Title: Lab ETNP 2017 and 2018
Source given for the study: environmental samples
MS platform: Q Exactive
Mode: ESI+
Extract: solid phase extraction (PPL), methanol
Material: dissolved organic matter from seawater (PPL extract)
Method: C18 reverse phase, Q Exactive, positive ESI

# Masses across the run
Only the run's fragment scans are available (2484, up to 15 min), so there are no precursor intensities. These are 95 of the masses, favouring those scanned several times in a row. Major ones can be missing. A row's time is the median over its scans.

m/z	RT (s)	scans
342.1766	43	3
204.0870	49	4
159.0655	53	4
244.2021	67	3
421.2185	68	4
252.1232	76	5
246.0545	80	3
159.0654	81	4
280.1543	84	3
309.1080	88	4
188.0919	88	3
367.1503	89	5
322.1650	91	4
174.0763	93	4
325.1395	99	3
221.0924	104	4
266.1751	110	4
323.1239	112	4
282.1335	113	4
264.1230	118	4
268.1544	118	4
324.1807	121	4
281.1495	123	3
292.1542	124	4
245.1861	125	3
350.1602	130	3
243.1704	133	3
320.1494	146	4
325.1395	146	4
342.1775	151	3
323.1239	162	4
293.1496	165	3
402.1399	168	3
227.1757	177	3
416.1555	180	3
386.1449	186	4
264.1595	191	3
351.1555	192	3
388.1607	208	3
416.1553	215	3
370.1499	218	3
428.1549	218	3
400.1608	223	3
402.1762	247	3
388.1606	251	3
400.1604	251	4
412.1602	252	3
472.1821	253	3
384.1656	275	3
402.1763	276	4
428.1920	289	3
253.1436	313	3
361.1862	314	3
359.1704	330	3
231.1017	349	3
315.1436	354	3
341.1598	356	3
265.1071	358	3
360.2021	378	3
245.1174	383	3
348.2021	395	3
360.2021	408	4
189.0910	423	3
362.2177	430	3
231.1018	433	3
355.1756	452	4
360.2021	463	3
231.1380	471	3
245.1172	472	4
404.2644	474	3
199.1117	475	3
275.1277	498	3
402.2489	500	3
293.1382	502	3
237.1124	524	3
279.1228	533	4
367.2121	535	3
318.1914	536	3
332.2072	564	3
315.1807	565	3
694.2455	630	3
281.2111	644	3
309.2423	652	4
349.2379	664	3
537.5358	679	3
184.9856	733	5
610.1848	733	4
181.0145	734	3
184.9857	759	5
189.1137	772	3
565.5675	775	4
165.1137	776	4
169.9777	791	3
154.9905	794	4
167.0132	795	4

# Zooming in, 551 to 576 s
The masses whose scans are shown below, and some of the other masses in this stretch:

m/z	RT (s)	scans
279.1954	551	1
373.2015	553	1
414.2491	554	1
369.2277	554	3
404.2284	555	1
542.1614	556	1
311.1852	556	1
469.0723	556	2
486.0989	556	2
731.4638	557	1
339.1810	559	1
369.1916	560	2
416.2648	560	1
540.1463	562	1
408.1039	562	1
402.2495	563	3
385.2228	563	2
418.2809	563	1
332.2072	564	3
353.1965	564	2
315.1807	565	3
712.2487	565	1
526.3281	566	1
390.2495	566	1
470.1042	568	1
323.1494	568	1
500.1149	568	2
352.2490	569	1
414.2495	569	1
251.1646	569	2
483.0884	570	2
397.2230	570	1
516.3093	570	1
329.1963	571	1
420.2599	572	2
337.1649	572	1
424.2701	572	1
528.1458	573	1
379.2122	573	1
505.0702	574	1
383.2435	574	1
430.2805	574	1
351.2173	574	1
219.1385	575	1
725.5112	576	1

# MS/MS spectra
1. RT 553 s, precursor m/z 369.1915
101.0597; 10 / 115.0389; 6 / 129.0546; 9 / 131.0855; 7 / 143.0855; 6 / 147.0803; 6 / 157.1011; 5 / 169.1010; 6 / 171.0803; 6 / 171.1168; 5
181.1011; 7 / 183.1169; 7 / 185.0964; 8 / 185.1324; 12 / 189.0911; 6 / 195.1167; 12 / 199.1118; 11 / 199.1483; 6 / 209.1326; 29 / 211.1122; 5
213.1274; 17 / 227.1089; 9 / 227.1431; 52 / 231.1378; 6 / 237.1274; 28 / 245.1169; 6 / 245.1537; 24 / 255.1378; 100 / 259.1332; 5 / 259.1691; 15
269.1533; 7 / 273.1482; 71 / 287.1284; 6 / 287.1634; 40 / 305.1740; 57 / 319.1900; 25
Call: Ion C19H29O7+, likely [M+H]+ of C19H28O7; structure open.
Peak formulas, by exact mass:
  305.1740 C18H25O4+
  287.1634 C18H23O3+
  287.1284 C17H19O4+
  273.1482 C17H21O3+
  269.1533 C18H21O2+
  259.1691 C17H23O2+
  259.1332 C16H19O3+
  255.1378 C17H19O2+
  245.1537 C16H21O2+
  237.1274 C17H17O+
  231.1378 C15H19O2+
  227.1431 C16H19O+
  209.1326 C16H17+
  199.1483 C15H19+
  199.1118 C14H15O+
  195.1167 C15H15+
  189.0911 C12H13O2+
  185.1324 C14H17+
  185.0964 C13H13O+
  183.1169 C14H15+
  181.1011 C14H13+
  171.1168 C13H15+
  171.0803 C12H11O+
  169.1010 C13H13+
  157.1011 C12H13+
  147.0803 C10H11O+
  143.0855 C11H11+
  131.0855 C10H11+
  129.0546 C6H9O3+
  115.0389 C5H7O3+
  101.0597 C5H9O2+

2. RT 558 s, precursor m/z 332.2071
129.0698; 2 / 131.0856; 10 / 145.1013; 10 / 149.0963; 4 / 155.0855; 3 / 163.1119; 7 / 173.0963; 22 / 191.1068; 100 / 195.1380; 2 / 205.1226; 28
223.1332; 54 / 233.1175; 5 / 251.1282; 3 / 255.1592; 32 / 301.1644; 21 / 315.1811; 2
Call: Ion C16H30NO6+, likely [M+NH4]+ of C16H26O6; structure open.
Peak formulas, by exact mass:
  301.1644 C15H25O6+
  255.1592 C14H23O4+
  233.1175 C14H17O3+
  223.1332 C13H19O3+
  205.1226 C13H17O2+
  173.0963 C12H13O+
  163.1119 C11H15O+
  145.1013 C11H13+
  131.0856 C10H11+

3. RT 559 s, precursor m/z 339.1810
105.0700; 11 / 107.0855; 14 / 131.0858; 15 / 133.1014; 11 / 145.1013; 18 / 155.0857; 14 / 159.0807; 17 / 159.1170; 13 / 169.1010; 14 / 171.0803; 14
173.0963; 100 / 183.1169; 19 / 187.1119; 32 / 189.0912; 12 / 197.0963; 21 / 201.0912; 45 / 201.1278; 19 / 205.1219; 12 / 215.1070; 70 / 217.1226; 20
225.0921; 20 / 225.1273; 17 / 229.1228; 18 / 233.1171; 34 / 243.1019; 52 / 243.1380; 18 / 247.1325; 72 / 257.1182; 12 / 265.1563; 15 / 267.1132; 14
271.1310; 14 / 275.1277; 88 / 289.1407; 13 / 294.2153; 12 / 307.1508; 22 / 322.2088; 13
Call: Formula candidates: C18H27O6+, score 0.33. Losses from the precursor: C6H12O6 to 159.1170. Small ions: 159.1170 C12H15+, 145.1013 C11H13+, 133.1014 C10H13+, 131.0858 C10H11+, 107.0855 C8H11+, 105.0700 C8H9+.

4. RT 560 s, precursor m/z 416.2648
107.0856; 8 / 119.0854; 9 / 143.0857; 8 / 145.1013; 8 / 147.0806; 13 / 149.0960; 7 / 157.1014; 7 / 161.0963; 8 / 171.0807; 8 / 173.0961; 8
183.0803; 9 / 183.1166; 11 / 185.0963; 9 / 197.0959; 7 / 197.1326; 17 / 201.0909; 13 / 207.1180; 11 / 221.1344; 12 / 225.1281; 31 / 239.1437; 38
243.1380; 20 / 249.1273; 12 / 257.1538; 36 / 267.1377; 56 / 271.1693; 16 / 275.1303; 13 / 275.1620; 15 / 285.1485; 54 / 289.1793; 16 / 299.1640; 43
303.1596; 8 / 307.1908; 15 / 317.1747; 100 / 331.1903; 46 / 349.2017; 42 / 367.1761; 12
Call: Ion C21H38NO7+, likely [M+NH4]+ of C21H34O7; structure open.
Peak formulas, by exact mass:
  349.2017 C20H29O5+
  331.1903 C20H27O4+
  317.1747 C19H25O4+
  307.1908 C18H27O4+
  303.1596 C18H23O4+
  299.1640 C19H23O3+
  289.1793 C18H25O3+
  285.1485 C18H21O3+
  271.1693 C18H23O2+
  225.1281 C16H17O+
  201.0909 C13H13O2+
  197.1326 C15H17+
  197.0959 C14H13O+
  185.0963 C13H13O+
  183.1166 C14H15+
  183.0803 C13H11O+
  173.0961 C12H13O+
  171.0807 C12H11O+
  161.0963 C11H13O+
  157.1014 C12H13+
  149.0960 C10H13O+
  147.0806 C10H11O+
  145.1013 C11H13+
  143.0857 C11H11+
  119.0854 C9H11+
  107.0856 C8H11+

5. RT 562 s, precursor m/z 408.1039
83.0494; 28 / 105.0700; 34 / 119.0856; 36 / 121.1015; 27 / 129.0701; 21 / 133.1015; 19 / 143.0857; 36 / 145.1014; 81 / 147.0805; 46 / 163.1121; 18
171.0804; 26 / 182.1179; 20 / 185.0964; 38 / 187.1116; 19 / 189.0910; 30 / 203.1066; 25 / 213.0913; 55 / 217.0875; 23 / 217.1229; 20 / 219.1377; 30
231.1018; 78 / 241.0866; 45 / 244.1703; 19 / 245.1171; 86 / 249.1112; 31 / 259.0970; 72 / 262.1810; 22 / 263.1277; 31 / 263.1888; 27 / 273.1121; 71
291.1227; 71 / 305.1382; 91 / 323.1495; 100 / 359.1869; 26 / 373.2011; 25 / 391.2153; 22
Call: Small ions: 163.1121 C11H15O+, 145.1014 C11H13+, 143.0857 C11H11+, 133.1015 C10H13+, 129.0701 C10H9+, 121.1015 C9H13+, 119.0856 C9H11+, 105.0700 C8H9+, 83.0494 C5H7O+.

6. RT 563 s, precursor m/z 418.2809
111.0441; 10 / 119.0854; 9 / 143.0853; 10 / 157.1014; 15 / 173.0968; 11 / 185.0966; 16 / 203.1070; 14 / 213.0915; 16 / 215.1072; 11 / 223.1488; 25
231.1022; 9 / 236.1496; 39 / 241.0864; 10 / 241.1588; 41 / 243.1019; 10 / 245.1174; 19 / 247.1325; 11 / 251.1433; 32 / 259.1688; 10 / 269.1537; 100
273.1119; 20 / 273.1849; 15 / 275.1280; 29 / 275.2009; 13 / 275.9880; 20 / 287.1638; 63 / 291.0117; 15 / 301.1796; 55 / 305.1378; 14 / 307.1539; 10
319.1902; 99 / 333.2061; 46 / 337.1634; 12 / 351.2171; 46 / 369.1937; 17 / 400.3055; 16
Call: Formula candidates: C21H40NO7+, score 0.28. Small ions: 157.1014 C12H13+, 143.0853 C11H11+, 119.0854 C9H11+, 111.0441 C6H7O2+.

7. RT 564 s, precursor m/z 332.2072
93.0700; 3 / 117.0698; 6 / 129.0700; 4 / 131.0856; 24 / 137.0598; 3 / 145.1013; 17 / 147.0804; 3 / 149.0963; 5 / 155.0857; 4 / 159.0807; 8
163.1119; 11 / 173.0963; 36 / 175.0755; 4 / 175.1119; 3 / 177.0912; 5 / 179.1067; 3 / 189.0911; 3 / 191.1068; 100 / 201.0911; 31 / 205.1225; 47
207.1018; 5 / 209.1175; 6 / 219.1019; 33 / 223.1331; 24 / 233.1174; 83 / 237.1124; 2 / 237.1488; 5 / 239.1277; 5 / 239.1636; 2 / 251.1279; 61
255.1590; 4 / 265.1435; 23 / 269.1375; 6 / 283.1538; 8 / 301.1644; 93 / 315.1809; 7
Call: Ion C16H30NO6+, likely [M+NH4]+ of C16H26O6; structure open.
Peak formulas, by exact mass:
  315.1809 C16H27O6+
  301.1644 C15H25O6+
  283.1538 C15H23O5+
  269.1375 C14H21O5+
  265.1435 C15H21O4+
  255.1590 C14H23O4+
  251.1279 C14H19O4+
  239.1277 C13H19O4+
  237.1488 C14H21O3+
  233.1174 C14H17O3+
  223.1331 C13H19O3+
  219.1019 C13H15O3+
  205.1225 C13H17O2+
  201.0911 C13H13O2+
  177.0912 C11H13O2+
  173.0963 C12H13O+
  163.1119 C11H15O+
  159.0807 C11H11O+
  149.0963 C10H13O+
  145.1013 C11H13+
  131.0856 C10H11+
  129.0700 C10H9+
  117.0698 C9H9+

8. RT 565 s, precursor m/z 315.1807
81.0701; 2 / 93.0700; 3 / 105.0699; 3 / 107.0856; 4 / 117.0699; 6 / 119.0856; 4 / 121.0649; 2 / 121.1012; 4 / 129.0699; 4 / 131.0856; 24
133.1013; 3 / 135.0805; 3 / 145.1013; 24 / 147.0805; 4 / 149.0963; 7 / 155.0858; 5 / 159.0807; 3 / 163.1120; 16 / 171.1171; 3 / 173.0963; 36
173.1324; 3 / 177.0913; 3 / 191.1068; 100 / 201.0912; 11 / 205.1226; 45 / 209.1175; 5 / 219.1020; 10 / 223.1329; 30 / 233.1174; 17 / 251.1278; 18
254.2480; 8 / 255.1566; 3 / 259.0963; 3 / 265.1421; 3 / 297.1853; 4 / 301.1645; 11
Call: Elutes with scan 2, and the two masses fit one molecule, C16H26O6, as [M+NH4]+ there and [M+H]+ here. So this ion is probably C16H27O6+.
Peak formulas, by exact mass:
  301.1645 C15H25O6+
  251.1278 C14H19O4+
  233.1174 C14H17O3+
  223.1329 C13H19O3+
  219.1020 C13H15O3+
  209.1175 C12H17O3+
  205.1226 C13H17O2+
  201.0912 C13H13O2+
  173.0963 C12H13O+
  163.1120 C11H15O+
  155.0858 C12H11+
  149.0963 C10H13O+
  145.1013 C11H13+
  131.0856 C10H11+
  129.0699 C10H9+
  119.0856 C9H11+
  117.0699 C9H9+

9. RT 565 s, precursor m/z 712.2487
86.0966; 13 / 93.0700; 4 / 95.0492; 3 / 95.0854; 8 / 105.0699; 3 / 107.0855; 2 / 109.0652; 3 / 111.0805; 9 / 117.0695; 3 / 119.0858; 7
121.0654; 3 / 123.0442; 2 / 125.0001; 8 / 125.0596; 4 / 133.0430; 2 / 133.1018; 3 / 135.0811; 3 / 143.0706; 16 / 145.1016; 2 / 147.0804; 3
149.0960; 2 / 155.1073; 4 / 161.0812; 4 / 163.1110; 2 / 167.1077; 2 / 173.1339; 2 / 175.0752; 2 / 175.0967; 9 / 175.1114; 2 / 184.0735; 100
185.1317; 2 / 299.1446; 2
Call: Small ions: 143.0706 C7H11O3+, 119.0858 C9H11+, 111.0805 C7H11O+, 95.0854 C7H11+, 86.0966 C5H12N+.

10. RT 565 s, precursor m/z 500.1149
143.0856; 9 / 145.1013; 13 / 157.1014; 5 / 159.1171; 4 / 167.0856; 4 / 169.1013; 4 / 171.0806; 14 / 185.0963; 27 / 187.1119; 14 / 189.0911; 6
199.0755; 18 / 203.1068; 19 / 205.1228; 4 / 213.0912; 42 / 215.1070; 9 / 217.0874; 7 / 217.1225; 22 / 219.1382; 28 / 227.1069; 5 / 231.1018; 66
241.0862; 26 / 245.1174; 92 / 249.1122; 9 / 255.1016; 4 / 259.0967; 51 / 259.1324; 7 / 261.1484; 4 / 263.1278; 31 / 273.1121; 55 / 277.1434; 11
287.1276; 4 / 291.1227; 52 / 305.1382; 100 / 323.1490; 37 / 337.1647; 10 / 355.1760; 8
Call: Small ions: 145.1013 C11H13+, 143.0856 C11H11+.

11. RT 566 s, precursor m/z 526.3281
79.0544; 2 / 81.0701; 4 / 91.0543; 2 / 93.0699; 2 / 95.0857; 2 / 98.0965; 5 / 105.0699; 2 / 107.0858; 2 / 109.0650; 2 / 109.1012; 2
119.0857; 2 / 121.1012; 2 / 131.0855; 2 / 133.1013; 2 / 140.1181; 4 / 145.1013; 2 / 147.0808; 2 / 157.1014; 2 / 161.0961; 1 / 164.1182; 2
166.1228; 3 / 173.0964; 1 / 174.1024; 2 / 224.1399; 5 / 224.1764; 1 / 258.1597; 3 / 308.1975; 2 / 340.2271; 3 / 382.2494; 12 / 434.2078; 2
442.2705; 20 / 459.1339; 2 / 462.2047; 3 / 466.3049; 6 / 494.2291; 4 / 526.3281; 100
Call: Composition C30H44N3O5+; not identified further.
Peak formulas, by exact mass:
  526.3281 C30H44N3O5+ (precursor)
  466.3049 C28H40N3O3+
  442.2705 C25H36N3O4+
  382.2494 C23H32N3O2+
  340.2271 C22H30NO2+
  308.1975 C16H26N3O3+
  258.1597 C15H20N3O+
  224.1764 C12H22N3O+
  224.1399 C11H18N3O2+
  174.1024 C10H12N3+
  173.0964 C12H13O+
  166.1228 C10H16NO+
  164.1182 C9H14N3+
  161.0961 C11H13O+
  157.1014 C12H13+
  147.0808 C10H11O+
  145.1013 C11H13+
  140.1181 C7H14N3+
  133.1013 C10H13+
  131.0855 C10H11+
  121.1012 C9H13+
  119.0857 C9H11+
  109.1012 C8H13+
  109.0650 C7H9O+
  107.0858 C8H11+
  105.0699 C8H9+
  98.0965 C6H12N+
  95.0857 C7H11+
  93.0699 C7H9+
  91.0543 C7H7+
  81.0701 C6H9+
  79.0544 C6H7+

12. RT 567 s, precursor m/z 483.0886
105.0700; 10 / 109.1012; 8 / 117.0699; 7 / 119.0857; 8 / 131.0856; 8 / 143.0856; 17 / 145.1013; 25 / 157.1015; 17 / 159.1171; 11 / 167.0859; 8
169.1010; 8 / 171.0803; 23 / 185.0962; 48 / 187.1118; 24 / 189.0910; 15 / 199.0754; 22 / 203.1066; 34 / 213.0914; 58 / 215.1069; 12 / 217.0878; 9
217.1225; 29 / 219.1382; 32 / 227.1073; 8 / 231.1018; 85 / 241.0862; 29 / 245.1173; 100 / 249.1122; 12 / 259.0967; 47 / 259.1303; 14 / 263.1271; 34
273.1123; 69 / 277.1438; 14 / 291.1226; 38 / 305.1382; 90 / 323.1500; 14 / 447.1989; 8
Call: Small ions: 169.1010 C13H13+, 159.1171 C12H15+, 157.1015 C12H13+, 145.1013 C11H13+, 143.0856 C11H11+, 131.0856 C10H11+, 119.0857 C9H11+, 117.0699 C9H9+, 109.1012 C8H13+, 105.0700 C8H9+.

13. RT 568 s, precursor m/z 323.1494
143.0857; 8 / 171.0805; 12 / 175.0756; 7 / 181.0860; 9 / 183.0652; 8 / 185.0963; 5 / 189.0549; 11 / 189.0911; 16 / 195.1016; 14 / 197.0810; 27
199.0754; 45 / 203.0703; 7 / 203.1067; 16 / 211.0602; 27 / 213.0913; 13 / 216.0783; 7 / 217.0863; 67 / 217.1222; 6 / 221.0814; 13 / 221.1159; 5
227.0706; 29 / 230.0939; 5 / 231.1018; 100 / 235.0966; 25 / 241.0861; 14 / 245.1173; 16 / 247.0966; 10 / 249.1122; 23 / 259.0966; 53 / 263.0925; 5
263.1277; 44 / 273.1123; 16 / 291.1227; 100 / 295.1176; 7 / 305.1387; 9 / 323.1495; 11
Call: Composition C17H23O6+; not identified further.
Peak formulas, by exact mass:
  323.1495 C17H23O6+ (precursor)
  305.1387 C17H21O5+
  295.1176 C15H19O6+
  291.1227 C16H19O5+
  273.1123 C16H17O4+
  263.1277 C15H19O4+
  263.0925 C14H15O5+
  259.0966 C15H15O4+
  249.1122 C14H17O4+
  247.0966 C14H15O4+
  245.1173 C15H17O3+
  241.0861 C15H13O3+
  235.0966 C13H15O4+
  231.1018 C14H15O3+
  227.0706 C14H11O3+
  221.0814 C12H13O4+
  217.1222 C14H17O2+
  217.0863 C13H13O3+
  213.0913 C14H13O2+
  211.0602 C10H11O5+
  203.1067 C13H15O2+
  203.0703 C12H11O3+
  197.0810 C10H13O4+
  195.1016 C11H15O3+
  189.0911 C12H13O2+
  189.0549 C11H9O3+
  185.0963 C13H13O+
  183.0652 C9H11O4+
  181.0860 C10H13O3+
  175.0756 C11H11O2+
  171.0805 C12H11O+
  143.0857 C11H11+

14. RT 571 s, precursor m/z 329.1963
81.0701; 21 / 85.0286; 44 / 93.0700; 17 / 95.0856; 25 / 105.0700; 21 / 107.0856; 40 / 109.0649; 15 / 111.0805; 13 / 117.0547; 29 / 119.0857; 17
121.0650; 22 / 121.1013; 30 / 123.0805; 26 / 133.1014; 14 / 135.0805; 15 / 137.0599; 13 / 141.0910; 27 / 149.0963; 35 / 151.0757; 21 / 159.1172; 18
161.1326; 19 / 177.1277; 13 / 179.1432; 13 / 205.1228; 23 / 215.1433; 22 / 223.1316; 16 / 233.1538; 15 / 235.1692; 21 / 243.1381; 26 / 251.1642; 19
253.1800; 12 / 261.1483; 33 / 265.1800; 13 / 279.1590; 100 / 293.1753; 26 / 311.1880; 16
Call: Composition C17H29O6+; not identified further.
Peak formulas, by exact mass:
  293.1753 C17H25O4+
  279.1590 C16H23O4+
  265.1800 C16H25O3+
  261.1483 C16H21O3+
  253.1800 C15H25O3+
  251.1642 C15H23O3+
  243.1381 C16H19O2+
  235.1692 C15H23O2+
  233.1538 C15H21O2+
  215.1433 C15H19O+
  179.1432 C12H19O+
  177.1277 C12H17O+
  161.1326 C12H17+
  159.1172 C12H15+
  151.0757 C9H11O2+
  149.0963 C10H13O+
  141.0910 C8H13O2+
  137.0599 C8H9O2+
  135.0805 C9H11O+
  133.1014 C10H13+
  123.0805 C8H11O+
  121.1013 C9H13+
  121.0650 C8H9O+
  119.0857 C9H11+
  117.0547 C5H9O3+
  111.0805 C7H11O+
  109.0649 C7H9O+
  107.0856 C8H11+
  105.0700 C8H9+
  95.0856 C7H11+
  93.0700 C7H9+
  85.0286 C4H5O2+
  81.0701 C6H9+

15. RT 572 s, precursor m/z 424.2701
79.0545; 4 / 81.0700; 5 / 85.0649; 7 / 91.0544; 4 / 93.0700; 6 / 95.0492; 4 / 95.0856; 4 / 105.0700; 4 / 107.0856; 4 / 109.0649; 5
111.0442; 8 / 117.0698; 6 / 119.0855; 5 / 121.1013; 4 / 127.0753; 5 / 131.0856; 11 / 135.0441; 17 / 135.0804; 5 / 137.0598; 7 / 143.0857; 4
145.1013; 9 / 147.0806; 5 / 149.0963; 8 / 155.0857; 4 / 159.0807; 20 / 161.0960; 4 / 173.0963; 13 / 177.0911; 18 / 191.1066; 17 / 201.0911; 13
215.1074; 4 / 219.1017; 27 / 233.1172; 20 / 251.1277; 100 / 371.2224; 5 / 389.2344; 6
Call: Ion C23H38NO6+, likely [M+NH4]+ of C23H34O6; structure open.
Peak formulas, by exact mass:
  371.2224 C23H31O4+
  251.1277 C14H19O4+
  233.1172 C14H17O3+
  219.1017 C13H15O3+
  201.0911 C13H13O2+
  191.1066 C12H15O2+
  177.0911 C11H13O2+
  173.0963 C12H13O+
  161.0960 C11H13O+
  159.0807 C11H11O+
  149.0963 C10H13O+
  147.0806 C10H11O+
  145.1013 C11H13+
  143.0857 C11H11+
  137.0598 C8H9O2+
  135.0804 C9H11O+
  135.0441 C8H7O2+
  131.0856 C10H11+
  127.0753 C7H11O2+
  121.1013 C9H13+
  119.0855 C9H11+
  117.0698 C9H9+
  111.0442 C6H7O2+
  109.0649 C7H9O+
  105.0700 C8H9+
  93.0700 C7H9+
  91.0544 C7H7+
  85.0649 C5H9O+
  81.0700 C6H9+

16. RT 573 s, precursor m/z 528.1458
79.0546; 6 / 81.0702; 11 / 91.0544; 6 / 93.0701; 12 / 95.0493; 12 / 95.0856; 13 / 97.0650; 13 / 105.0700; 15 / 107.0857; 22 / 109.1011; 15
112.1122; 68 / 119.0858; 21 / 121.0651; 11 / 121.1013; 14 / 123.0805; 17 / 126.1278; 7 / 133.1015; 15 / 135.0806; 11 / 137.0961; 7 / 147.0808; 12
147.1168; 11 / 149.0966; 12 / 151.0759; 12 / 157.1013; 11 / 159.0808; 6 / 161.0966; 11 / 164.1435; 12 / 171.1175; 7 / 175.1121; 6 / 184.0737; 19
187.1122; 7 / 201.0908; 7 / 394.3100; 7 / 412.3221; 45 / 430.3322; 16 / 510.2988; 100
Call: Small ions: 171.1175 C13H15+, 164.1435 C11H18N+, 157.1013 C12H13+, 151.0759 C9H11O2+, 149.0966 C10H13O+, 147.1168 C11H15+, 137.0961 C9H13O+, 135.0806 C9H11O+, 133.1015 C10H13+, 126.1278 C8H16N+, 123.0805 C8H11O+, 121.1013 C9H13+, 121.0651 C8H9O+, 119.0858 C9H11+, 112.1122 C7H14N+, 109.1011 C8H13+, 107.0857 C8H11+, 105.0700 C8H9+, 97.0650 C6H9O+, 95.0856 C7H11+, 95.0493 C6H7O+, 93.0701 C7H9+, 91.0544 C7H7+, 81.0702 C6H9+, 79.0546 C6H7+.

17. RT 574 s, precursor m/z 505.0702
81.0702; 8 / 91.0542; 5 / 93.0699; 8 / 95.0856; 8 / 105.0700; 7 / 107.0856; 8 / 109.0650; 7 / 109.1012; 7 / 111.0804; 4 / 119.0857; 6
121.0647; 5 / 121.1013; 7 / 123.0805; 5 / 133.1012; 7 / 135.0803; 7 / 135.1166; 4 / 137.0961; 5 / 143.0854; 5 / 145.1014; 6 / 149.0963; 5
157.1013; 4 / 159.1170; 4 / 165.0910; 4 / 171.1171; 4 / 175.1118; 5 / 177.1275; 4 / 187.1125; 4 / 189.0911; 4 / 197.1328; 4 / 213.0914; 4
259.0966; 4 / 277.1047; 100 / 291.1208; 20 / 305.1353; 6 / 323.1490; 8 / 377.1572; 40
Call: Small ions: 145.1014 C11H13+, 135.0803 C9H11O+, 133.1012 C10H13+, 123.0805 C8H11O+, 121.1013 C9H13+, 119.0857 C9H11+, 109.1012 C8H13+, 109.0650 C7H9O+, 107.0856 C8H11+, 105.0700 C8H9+, 95.0856 C7H11+, 93.0699 C7H9+, 91.0542 C7H7+, 81.0702 C6H9+.

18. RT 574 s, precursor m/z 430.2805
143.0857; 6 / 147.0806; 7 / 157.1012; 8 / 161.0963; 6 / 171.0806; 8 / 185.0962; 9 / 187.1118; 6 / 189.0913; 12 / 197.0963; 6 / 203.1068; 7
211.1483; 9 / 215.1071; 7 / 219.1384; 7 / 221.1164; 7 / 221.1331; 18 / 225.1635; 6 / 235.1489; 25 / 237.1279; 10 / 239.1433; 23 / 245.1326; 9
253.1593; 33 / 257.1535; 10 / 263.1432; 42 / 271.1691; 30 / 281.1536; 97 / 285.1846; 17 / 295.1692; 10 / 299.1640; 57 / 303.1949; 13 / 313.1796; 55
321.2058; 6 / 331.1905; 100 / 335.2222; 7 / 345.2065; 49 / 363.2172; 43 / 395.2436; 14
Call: Ion C22H40NO7+, likely [M+NH4]+ of C22H36O7; structure open.
Peak formulas, by exact mass:
  395.2436 C22H35O6+
  363.2172 C21H31O5+
  345.2065 C21H29O4+
  335.2222 C20H31O4+
  331.1905 C20H27O4+
  321.2058 C19H29O4+
  313.1796 C20H25O3+
  303.1949 C19H27O3+
  299.1640 C19H23O3+
  285.1846 C19H25O2+
  235.1489 C18H19+
  225.1635 C17H21+
  221.1331 C17H17+
  221.1164 C13H17O3+
  219.1384 C14H19O2+
  215.1071 C14H15O2+
  211.1483 C16H19+
  203.1068 C13H15O2+
  197.0963 C14H13O+
  189.0913 C12H13O2+
  187.1118 C13H15O+
  185.0962 C13H13O+
  171.0806 C12H11O+
  161.0963 C11H13O+
  157.1012 C12H13+
  147.0806 C10H11O+
  143.0857 C11H11+

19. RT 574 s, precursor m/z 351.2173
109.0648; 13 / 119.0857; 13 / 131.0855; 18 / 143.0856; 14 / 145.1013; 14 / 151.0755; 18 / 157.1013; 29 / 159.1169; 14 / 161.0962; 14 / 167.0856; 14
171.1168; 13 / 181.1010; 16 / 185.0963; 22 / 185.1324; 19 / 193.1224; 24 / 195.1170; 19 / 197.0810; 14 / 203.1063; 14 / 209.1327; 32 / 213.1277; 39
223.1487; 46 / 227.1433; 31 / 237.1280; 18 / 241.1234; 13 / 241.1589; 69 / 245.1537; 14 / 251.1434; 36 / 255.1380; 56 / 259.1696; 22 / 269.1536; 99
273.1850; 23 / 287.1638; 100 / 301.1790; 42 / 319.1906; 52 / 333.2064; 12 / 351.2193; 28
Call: Composition C20H31O5+; not identified further.
Peak formulas, by exact mass:
  351.2193 C20H31O5+ (precursor)
  333.2064 C20H29O4+
  319.1906 C19H27O4+
  301.1790 C19H25O3+
  287.1638 C18H23O3+
  273.1850 C18H25O2+
  269.1536 C18H21O2+
  259.1696 C17H23O2+
  255.1380 C17H19O2+
  251.1434 C18H19O+
  245.1537 C16H21O2+
  241.1589 C17H21O+
  237.1280 C17H17O+
  223.1487 C17H19+
  203.1063 C13H15O2+
  197.0810 C10H13O4+
  193.1224 C12H17O2+
  185.1324 C14H17+
  185.0963 C13H13O+
  181.1010 C14H13+
  171.1168 C13H15+
  167.0856 C13H11+
  161.0962 C11H13O+
  159.1169 C12H15+
  157.1013 C12H13+
  151.0755 C9H11O2+
  145.1013 C11H13+
  143.0856 C11H11+
  131.0855 C10H11+
  119.0857 C9H11+
  109.0648 C7H9O+

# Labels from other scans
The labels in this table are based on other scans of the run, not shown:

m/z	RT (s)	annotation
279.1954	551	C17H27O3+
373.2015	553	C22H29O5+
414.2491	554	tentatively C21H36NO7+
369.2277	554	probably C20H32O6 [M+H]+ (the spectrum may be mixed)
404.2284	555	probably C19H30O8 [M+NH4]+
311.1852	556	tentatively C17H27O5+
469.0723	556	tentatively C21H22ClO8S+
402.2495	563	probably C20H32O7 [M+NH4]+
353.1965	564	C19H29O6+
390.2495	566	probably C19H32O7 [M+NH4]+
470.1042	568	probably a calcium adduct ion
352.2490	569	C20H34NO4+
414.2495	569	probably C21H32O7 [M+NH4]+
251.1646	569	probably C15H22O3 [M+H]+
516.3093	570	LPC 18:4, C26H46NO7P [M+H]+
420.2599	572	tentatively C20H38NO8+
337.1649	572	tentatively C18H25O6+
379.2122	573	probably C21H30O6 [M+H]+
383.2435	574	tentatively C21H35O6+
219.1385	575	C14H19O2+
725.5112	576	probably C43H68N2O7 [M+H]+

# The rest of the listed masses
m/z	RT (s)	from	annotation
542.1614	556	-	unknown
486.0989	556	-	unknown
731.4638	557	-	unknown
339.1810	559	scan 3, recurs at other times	unknown (perhaps background, or a peak's tail)
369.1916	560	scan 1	probably C19H28O7 [M+H]+
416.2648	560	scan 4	probably C21H34O7 [M+NH4]+
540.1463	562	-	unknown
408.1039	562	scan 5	unknown
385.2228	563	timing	probably [M+H]+ of the molecule that gives 402.2495 (C20H32O7)
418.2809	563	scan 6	unknown
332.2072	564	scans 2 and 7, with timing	probably [M+NH4]+ of the molecule that gives 315.1807 (C16H26O6)
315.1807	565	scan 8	probably C16H26O6 [M+H]+
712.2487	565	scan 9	unknown
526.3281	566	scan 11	C30H44N3O5+
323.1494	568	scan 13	C17H23O6+
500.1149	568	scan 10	unknown
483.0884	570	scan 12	unknown
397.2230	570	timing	probably [M+H]+ of the molecule that gives 414.2495 (C21H32O7)
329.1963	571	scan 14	C17H29O6+
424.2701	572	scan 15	probably C23H34O6 [M+NH4]+
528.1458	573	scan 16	unknown
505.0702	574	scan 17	unknown
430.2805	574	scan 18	probably C22H36O7 [M+NH4]+
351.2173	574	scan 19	C20H31O5+

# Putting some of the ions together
- At 563 s, 2 masses probably come from one molecule, C20H32O7: 402.2495 [M+NH4]+ and 385.2228 [M+H]+.
- At 565 s, 2 masses probably come from one molecule, C16H26O6: 315.1807 [M+H]+ and 332.2072 [M+NH4]+.
- At 569 s, 2 masses probably come from one molecule, C21H32O7: 414.2495 [M+NH4]+ and 397.2230 [M+H]+.